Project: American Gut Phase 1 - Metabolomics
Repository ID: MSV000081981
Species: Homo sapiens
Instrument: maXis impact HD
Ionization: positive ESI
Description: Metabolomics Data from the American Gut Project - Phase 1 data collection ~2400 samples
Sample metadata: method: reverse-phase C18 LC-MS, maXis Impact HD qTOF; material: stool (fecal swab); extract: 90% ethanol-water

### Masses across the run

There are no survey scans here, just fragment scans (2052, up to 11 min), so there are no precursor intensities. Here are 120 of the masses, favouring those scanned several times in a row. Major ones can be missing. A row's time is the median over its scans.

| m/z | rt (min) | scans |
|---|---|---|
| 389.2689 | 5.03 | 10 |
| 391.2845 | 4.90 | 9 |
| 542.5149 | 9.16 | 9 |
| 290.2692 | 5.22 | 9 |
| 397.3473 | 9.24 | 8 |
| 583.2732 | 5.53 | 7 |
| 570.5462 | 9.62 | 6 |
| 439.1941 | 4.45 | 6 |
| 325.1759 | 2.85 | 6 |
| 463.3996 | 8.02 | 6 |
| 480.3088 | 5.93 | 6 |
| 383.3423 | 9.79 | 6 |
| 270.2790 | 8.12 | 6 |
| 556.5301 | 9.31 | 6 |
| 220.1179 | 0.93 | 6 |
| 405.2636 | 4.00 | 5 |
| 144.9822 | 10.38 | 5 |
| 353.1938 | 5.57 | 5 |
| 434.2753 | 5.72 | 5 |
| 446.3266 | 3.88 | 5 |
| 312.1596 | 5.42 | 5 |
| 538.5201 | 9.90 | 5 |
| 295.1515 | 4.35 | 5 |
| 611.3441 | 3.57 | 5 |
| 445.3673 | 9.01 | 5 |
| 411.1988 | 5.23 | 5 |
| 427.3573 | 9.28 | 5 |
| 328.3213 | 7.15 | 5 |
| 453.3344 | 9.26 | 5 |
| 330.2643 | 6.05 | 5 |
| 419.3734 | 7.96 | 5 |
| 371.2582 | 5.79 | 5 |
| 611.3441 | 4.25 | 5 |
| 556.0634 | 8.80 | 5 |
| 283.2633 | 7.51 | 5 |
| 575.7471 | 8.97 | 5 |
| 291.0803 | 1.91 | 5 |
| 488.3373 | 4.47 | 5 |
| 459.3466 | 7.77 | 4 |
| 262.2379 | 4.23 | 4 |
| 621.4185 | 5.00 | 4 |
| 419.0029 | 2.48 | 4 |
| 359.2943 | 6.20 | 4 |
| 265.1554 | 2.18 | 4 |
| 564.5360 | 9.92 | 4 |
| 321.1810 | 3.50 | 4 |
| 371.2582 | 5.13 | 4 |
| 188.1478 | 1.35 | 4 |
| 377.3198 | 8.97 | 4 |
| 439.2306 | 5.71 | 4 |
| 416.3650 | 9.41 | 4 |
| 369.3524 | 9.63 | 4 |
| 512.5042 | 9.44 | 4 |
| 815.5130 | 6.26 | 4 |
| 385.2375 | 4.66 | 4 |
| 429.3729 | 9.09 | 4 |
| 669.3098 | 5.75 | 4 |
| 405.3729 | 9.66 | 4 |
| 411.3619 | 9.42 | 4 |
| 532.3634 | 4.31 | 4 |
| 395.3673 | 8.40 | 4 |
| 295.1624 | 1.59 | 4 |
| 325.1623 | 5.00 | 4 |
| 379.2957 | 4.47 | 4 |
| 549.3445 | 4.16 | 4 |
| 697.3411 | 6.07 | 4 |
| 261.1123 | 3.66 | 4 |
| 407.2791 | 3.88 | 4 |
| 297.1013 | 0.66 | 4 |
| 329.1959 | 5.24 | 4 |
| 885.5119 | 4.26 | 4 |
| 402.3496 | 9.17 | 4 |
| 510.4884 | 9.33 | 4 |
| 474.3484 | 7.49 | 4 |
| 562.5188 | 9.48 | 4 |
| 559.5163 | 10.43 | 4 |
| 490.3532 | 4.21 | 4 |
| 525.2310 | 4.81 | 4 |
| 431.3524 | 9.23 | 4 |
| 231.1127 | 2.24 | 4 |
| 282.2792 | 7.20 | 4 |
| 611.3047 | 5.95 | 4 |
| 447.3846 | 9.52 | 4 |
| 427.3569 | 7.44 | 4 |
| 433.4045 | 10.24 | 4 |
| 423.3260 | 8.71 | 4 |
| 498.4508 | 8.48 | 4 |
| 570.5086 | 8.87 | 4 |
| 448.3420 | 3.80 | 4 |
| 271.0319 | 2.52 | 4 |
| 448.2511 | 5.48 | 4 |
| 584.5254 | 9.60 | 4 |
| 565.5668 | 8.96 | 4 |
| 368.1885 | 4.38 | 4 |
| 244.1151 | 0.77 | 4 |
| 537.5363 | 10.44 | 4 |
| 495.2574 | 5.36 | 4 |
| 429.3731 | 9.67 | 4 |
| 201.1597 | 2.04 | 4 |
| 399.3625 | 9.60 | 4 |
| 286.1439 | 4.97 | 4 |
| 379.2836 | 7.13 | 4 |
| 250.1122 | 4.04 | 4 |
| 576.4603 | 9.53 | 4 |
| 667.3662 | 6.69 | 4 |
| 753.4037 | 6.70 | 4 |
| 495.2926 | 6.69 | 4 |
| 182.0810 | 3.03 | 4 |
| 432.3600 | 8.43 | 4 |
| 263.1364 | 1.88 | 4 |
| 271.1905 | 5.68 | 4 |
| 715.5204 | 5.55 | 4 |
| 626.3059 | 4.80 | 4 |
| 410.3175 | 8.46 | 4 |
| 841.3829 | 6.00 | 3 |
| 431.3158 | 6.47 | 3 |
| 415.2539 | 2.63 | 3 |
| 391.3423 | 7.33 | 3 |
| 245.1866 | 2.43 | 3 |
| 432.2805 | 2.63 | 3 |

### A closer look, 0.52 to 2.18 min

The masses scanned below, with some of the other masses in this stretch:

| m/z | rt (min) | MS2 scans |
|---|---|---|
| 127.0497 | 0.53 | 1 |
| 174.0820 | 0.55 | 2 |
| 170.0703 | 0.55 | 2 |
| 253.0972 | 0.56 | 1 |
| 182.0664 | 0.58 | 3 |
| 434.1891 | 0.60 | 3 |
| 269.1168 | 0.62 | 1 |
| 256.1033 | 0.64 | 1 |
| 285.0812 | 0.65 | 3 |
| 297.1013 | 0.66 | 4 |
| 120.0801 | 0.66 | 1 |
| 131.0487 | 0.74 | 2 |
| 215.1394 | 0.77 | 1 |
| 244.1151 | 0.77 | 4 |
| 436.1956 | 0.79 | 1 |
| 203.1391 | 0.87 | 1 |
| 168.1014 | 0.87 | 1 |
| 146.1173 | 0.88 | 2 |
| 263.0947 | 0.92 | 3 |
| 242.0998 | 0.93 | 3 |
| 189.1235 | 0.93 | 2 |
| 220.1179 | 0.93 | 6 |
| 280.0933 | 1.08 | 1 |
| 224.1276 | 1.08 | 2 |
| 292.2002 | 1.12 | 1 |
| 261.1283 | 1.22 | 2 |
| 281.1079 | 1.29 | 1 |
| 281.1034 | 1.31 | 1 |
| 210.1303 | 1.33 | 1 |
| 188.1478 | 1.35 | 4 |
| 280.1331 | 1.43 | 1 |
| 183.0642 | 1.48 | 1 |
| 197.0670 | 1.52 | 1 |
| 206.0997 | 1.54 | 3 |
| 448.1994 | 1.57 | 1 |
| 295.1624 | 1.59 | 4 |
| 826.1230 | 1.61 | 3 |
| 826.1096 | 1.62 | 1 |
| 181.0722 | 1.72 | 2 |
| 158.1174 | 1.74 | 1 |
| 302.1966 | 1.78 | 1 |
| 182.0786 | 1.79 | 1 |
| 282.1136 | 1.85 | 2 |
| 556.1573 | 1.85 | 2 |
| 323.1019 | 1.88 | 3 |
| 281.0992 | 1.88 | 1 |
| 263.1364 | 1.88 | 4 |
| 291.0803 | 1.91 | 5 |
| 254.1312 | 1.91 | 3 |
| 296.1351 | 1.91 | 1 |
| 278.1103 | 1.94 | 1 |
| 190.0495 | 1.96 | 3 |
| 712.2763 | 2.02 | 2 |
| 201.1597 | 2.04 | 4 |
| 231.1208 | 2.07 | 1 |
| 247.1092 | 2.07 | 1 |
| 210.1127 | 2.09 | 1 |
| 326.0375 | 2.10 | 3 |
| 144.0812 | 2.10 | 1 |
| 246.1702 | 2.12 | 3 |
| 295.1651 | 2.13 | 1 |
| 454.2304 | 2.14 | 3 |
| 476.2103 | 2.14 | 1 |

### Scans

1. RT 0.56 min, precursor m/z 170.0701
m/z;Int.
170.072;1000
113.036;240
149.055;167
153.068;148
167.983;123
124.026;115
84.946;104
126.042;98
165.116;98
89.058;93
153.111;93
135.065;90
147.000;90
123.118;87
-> No confident match or formula.

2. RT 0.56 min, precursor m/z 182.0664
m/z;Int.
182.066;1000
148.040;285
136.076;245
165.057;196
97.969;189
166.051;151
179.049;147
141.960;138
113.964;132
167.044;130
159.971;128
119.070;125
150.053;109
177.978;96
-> Fragments with one fitting formula: 119.070 C5H11O3+.

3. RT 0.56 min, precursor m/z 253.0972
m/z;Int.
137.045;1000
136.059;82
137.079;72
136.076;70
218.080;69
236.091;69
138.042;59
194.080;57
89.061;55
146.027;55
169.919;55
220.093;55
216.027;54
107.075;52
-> Unknown.

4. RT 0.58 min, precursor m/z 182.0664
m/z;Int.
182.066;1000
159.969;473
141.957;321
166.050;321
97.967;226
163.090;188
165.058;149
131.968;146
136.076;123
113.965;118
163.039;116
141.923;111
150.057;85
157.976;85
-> No annotation.

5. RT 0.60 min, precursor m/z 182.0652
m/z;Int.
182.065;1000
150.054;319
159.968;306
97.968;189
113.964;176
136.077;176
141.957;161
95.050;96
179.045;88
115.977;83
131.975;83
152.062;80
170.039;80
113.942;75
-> Unknown.

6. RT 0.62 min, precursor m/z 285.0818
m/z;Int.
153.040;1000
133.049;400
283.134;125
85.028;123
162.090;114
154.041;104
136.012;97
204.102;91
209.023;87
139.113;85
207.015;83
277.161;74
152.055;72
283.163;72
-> Mass differences fit C5H8O4 to 153.040. Fragments with one fitting formula: 133.049 C5H9O4+, 85.028 C4H5O2+.

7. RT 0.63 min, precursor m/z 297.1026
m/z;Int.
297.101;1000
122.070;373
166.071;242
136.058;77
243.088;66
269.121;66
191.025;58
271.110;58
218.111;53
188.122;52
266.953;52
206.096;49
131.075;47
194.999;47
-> Unassigned.

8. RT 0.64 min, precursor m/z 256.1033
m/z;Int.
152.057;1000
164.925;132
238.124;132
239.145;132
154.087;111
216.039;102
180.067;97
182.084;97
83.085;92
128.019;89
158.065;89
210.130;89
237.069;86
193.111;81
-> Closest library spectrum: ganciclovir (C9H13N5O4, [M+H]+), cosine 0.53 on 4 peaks; too weak to name it.

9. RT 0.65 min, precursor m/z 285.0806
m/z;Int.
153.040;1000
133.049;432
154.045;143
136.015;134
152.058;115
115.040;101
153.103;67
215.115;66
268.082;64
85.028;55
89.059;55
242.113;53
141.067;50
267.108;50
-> Fragments with one fitting formula: 89.059 C4H9O2+, 85.028 C4H5O2+. Formula candidates: C8H14N4NaO6+ 0.11.

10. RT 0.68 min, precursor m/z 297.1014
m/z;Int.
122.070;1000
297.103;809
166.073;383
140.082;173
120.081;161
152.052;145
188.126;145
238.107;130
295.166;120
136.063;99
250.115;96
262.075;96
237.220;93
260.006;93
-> Fragments with one fitting formula: 140.082 C6H10N3O+.

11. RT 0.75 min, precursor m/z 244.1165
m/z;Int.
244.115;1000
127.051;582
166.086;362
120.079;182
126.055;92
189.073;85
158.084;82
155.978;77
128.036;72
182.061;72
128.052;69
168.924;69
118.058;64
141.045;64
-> Fragments with one fitting formula: 166.086 C9H12NO2+, 126.055 C6H8NO2+.

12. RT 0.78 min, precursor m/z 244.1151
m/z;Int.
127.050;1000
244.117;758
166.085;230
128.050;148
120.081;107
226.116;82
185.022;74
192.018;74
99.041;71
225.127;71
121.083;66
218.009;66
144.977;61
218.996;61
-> Fragments with one fitting formula: 120.081 C8H10N+.

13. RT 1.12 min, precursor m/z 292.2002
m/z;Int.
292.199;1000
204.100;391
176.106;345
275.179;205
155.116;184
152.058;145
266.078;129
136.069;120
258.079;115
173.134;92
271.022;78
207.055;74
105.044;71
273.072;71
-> Fragments with one fitting formula: 105.044 C6H5N2+.

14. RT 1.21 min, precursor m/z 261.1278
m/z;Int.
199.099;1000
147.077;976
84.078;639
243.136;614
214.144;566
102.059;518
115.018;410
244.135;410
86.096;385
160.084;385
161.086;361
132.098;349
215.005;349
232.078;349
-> Fragments with one fitting formula: 86.096 C5H12N+.

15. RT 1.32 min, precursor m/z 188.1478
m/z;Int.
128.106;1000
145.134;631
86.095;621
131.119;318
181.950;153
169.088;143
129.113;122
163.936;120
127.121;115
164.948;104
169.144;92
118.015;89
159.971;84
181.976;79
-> Unassigned.

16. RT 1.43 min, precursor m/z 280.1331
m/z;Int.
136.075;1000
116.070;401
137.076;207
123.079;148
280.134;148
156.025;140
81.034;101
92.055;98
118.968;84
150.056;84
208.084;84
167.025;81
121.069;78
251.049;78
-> Ion C18H18NO2+, likely [M+H]+ of C18H17NO2; structure open. This scan alone may not settle the call. (p = 0.76).
Assigned peaks:
  81.034 C5H5O+
  116.070 C5H10NO2+
  136.075 C8H10NO+
  280.134 precursor

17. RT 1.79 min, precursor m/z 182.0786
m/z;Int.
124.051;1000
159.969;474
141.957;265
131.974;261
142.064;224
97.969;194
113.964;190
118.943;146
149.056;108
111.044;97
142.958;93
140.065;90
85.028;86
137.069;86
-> Reads as inorganic or metal-containing ion. This scan alone may not settle the call. (p = 0.75)

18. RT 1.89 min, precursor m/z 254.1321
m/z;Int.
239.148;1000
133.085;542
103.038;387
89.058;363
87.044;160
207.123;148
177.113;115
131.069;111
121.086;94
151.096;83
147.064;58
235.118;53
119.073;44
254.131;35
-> Unassigned.

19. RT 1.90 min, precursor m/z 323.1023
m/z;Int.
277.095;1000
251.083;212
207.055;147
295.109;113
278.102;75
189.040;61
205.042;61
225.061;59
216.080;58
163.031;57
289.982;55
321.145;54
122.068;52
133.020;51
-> Tentative composition C18H15N2O4+. (p = 0.59).
Assigned peaks:
  207.055 C13H7N2O+
  216.080 C16H10N+
  277.095 C17H13N2O2+

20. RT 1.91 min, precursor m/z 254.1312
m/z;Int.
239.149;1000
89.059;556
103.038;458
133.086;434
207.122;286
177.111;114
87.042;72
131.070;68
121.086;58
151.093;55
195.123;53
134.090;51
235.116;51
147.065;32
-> Unknown.

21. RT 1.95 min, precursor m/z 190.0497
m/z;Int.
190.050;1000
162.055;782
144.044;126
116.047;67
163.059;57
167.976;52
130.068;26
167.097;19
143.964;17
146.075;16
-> Ion C10H8NO3+, likely [M+H]+ of C10H7NO3; structure open. This scan alone may not settle the call. (p = 0.93).
Ranked candidates for C10H7NO3 [M+H]+:
  Kynurenic acid, O=C(O)c1cc(=O)c2ccccc2[nH]1 (0.45)
  8-hydroxy-2-quinolinecarboxylic acid, O=C(O)c1ccc2cccc(O)c2n1 (0.06)
  something else (0.49)
Assigned peaks:
  144.044 C9H6NO+
  162.055 C9H8NO2+
  190.050 precursor

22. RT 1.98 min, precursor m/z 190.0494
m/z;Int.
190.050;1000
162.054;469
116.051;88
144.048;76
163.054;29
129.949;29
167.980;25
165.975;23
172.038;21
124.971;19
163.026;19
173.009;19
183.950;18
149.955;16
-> Likely Kynurenic acid, O=C(O)c1cc(=O)c2ccccc2[nH]1 (C10H7NO3, [M+H]+). (p = 0.72). Class: Quinolines and derivatives. This scan alone may not settle the call.
Ranked candidates for C10H7NO3 [M+H]+:
  Kynurenic acid, O=C(O)c1cc(=O)c2ccccc2[nH]1 (0.72)
  something else (0.28)
Assigned peaks:
  162.054 C9H8NO2+
  172.038 C10H6NO2+
  190.050 precursor

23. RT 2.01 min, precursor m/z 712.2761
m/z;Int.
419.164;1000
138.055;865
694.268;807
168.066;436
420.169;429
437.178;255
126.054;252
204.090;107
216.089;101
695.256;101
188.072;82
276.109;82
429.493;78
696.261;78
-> Fragments with one fitting formula: 138.055 C7H8NO2+.

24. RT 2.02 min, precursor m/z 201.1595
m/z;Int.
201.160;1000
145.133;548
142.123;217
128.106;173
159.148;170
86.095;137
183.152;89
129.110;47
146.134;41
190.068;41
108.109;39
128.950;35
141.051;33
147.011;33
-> Ion C10H21N2O2+, likely [M+H]+ of C10H20N2O2; structure open. This scan alone may not settle the call. (p = 0.85).
Ranked candidates for C10H20N2O2 [M+H]+:
  CCC(=O)NCCCCCNC(C)=O (in silico) (0.11)
  something else (0.89)
Assigned peaks:
  86.095 C5H12N+
  128.106 C7H14NO+
  142.123 C8H16NO+
  145.133 C7H17N2O+
  159.148 C8H19N2O+
  201.160 precursor

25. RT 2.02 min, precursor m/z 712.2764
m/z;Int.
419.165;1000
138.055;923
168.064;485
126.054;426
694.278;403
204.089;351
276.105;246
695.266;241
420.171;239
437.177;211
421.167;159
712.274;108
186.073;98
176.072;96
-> Tentative composition C28H46N3O18+. (p = 0.54).
Ranked candidates for C28H42N2O18 [M+NH4]+:
  COCC1OC(OCC2OC(Oc3ccc([N+](=O)[O-])cc3)C(O)C(O)C2O)C(OC2OC(CO)C(O)C(O)C2NC(C)=O)C(O)C1OC (0.11)
  something else (0.89)
Assigned peaks:
  126.054 C6H8NO2+
  138.055 C7H8NO2+
  168.064 C8H10NO3+
  204.089 C11H12N2O2+•
  419.165 C17H27N2O10+
  420.171 C17H28N2O10+•
  437.177 C20H27N3O8+•
  712.274 precursor

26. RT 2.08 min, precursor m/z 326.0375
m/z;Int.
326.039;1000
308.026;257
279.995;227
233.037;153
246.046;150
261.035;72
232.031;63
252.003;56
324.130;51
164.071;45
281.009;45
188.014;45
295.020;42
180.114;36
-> Mass differences fit H2O to 308.026, C2H6O to 279.995.

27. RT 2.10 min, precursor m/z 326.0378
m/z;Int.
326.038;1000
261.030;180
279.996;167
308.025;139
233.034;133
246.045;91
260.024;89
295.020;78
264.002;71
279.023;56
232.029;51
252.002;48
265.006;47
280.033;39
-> Likely Urothion, CSc1c(C(O)CO)sc2nc3nc(N)[nH]c(=O)c3nc12 (C11H11N5O3S2, [M+H]+).

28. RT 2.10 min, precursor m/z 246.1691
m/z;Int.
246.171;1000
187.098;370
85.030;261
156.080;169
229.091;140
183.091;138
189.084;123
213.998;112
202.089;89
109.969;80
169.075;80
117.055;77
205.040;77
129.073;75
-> Tentative composition C12H24NO4+. This scan alone may not settle the call.

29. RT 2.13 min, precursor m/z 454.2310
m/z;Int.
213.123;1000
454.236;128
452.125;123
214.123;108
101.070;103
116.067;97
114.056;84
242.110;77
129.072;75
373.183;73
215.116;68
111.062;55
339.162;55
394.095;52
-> Ion C20H32N5O7+, likely [M+H]+ of C20H31N5O7; structure open. This scan alone may not settle the call. (p = 0.88).
Ranked candidates for C20H31N5O7 [M+H]+:
  CC(=O)NC(C)C(=O)NC(CCC(N)=O)C(=O)N1CCCC1C(=O)N1CCCC1C(=O)O (in silico) (0.16)
  something else (0.84)
Assigned peaks:
  101.070 C4H9N2O+
  114.056 C5H8NO2+
  213.123 C10H17N2O3+
  214.123 C14H16NO+
  215.116 C13H15N2O+

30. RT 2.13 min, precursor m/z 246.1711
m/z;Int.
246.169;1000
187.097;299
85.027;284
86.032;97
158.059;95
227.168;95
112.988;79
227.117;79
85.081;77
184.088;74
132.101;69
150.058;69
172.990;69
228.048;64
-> Tentative composition C12H24NO4+. This scan alone may not settle the call.

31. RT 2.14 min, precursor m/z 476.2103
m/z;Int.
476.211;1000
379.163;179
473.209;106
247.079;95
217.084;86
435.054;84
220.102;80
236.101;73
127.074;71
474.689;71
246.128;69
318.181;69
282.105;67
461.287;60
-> Ion C20H31N5NaO7+, likely [M+Na]+ of C20H31N5O7; structure open. This ion alone may not settle the call. (p = 0.81).
Assigned peaks:
  127.074 C7H11O2+
  217.084 C11H11N3O2+•
  236.101 C11H14N3O3+
  247.079 C9H12N4NaO3+
  282.105 C10H17N3NaO5+
  318.181 C17H24N3O3+
  476.211 precursor

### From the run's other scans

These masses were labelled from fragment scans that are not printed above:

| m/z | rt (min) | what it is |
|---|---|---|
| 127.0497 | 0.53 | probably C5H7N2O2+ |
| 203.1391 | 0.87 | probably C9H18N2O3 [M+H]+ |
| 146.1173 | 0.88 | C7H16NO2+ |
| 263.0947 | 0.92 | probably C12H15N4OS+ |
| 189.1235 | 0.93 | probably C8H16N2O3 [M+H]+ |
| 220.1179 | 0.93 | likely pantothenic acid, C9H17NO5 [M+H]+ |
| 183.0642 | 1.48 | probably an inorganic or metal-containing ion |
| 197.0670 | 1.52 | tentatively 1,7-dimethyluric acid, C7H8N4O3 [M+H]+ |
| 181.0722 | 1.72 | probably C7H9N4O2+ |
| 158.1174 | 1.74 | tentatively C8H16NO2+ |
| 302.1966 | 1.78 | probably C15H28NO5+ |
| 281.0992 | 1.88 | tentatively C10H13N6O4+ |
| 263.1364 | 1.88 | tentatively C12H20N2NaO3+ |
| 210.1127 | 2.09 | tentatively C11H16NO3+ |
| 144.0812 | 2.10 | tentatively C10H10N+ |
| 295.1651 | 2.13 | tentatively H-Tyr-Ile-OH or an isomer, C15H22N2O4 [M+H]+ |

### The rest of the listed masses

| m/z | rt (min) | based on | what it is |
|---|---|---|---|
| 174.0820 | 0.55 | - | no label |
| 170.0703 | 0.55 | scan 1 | no label |
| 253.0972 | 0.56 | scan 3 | no label |
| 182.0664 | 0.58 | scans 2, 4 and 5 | no label |
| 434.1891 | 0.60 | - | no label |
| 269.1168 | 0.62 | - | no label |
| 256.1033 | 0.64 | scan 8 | no label |
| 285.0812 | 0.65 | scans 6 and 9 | no label |
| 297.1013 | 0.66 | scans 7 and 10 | no label |
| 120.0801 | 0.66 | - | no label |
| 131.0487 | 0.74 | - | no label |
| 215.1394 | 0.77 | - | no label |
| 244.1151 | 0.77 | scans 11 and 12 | no label |
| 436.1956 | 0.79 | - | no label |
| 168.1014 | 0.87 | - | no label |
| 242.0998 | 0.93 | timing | probably [M+Na]+ of the molecule that gives 220.1179 (likely pantothenic acid) |
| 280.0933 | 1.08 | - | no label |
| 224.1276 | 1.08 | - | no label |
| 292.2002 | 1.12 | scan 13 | no label |
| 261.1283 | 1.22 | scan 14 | no label |
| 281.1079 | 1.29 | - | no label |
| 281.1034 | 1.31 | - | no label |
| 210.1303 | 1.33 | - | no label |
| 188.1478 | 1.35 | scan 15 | no label |
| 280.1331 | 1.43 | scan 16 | probably C18H17NO2 [M+H]+ |
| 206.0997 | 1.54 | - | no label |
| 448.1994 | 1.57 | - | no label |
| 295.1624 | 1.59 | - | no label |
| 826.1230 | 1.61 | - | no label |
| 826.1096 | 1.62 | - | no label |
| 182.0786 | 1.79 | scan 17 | probably an inorganic or metal-containing ion |
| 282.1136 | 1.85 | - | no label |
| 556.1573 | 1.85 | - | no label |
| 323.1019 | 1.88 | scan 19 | tentatively C18H15N2O4+ |
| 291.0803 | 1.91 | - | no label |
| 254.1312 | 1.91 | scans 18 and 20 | no label |
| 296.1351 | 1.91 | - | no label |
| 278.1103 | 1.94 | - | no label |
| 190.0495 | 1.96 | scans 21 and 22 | likely Kynurenic acid, C10H7NO3 [M+H]+ |
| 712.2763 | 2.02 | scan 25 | tentatively C28H46N3O18+ |
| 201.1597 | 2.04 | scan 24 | probably C10H20N2O2 [M+H]+ |
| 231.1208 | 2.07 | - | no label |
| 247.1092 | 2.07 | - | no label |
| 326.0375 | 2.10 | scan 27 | likely Urothion, C11H11N5O3S2 [M+H]+ |
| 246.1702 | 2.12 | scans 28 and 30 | tentatively C12H24NO4+ |
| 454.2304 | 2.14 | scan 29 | probably C20H31N5O7 [M+H]+ |
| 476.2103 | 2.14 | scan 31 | probably C20H31N5O7 [M+Na]+ |

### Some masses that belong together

- At 0.93 min, 2 masses probably come from one molecule, likely pantothenic acid (C9H17NO5): 220.1179 [M+H]+ and 242.0998 [M+Na]+.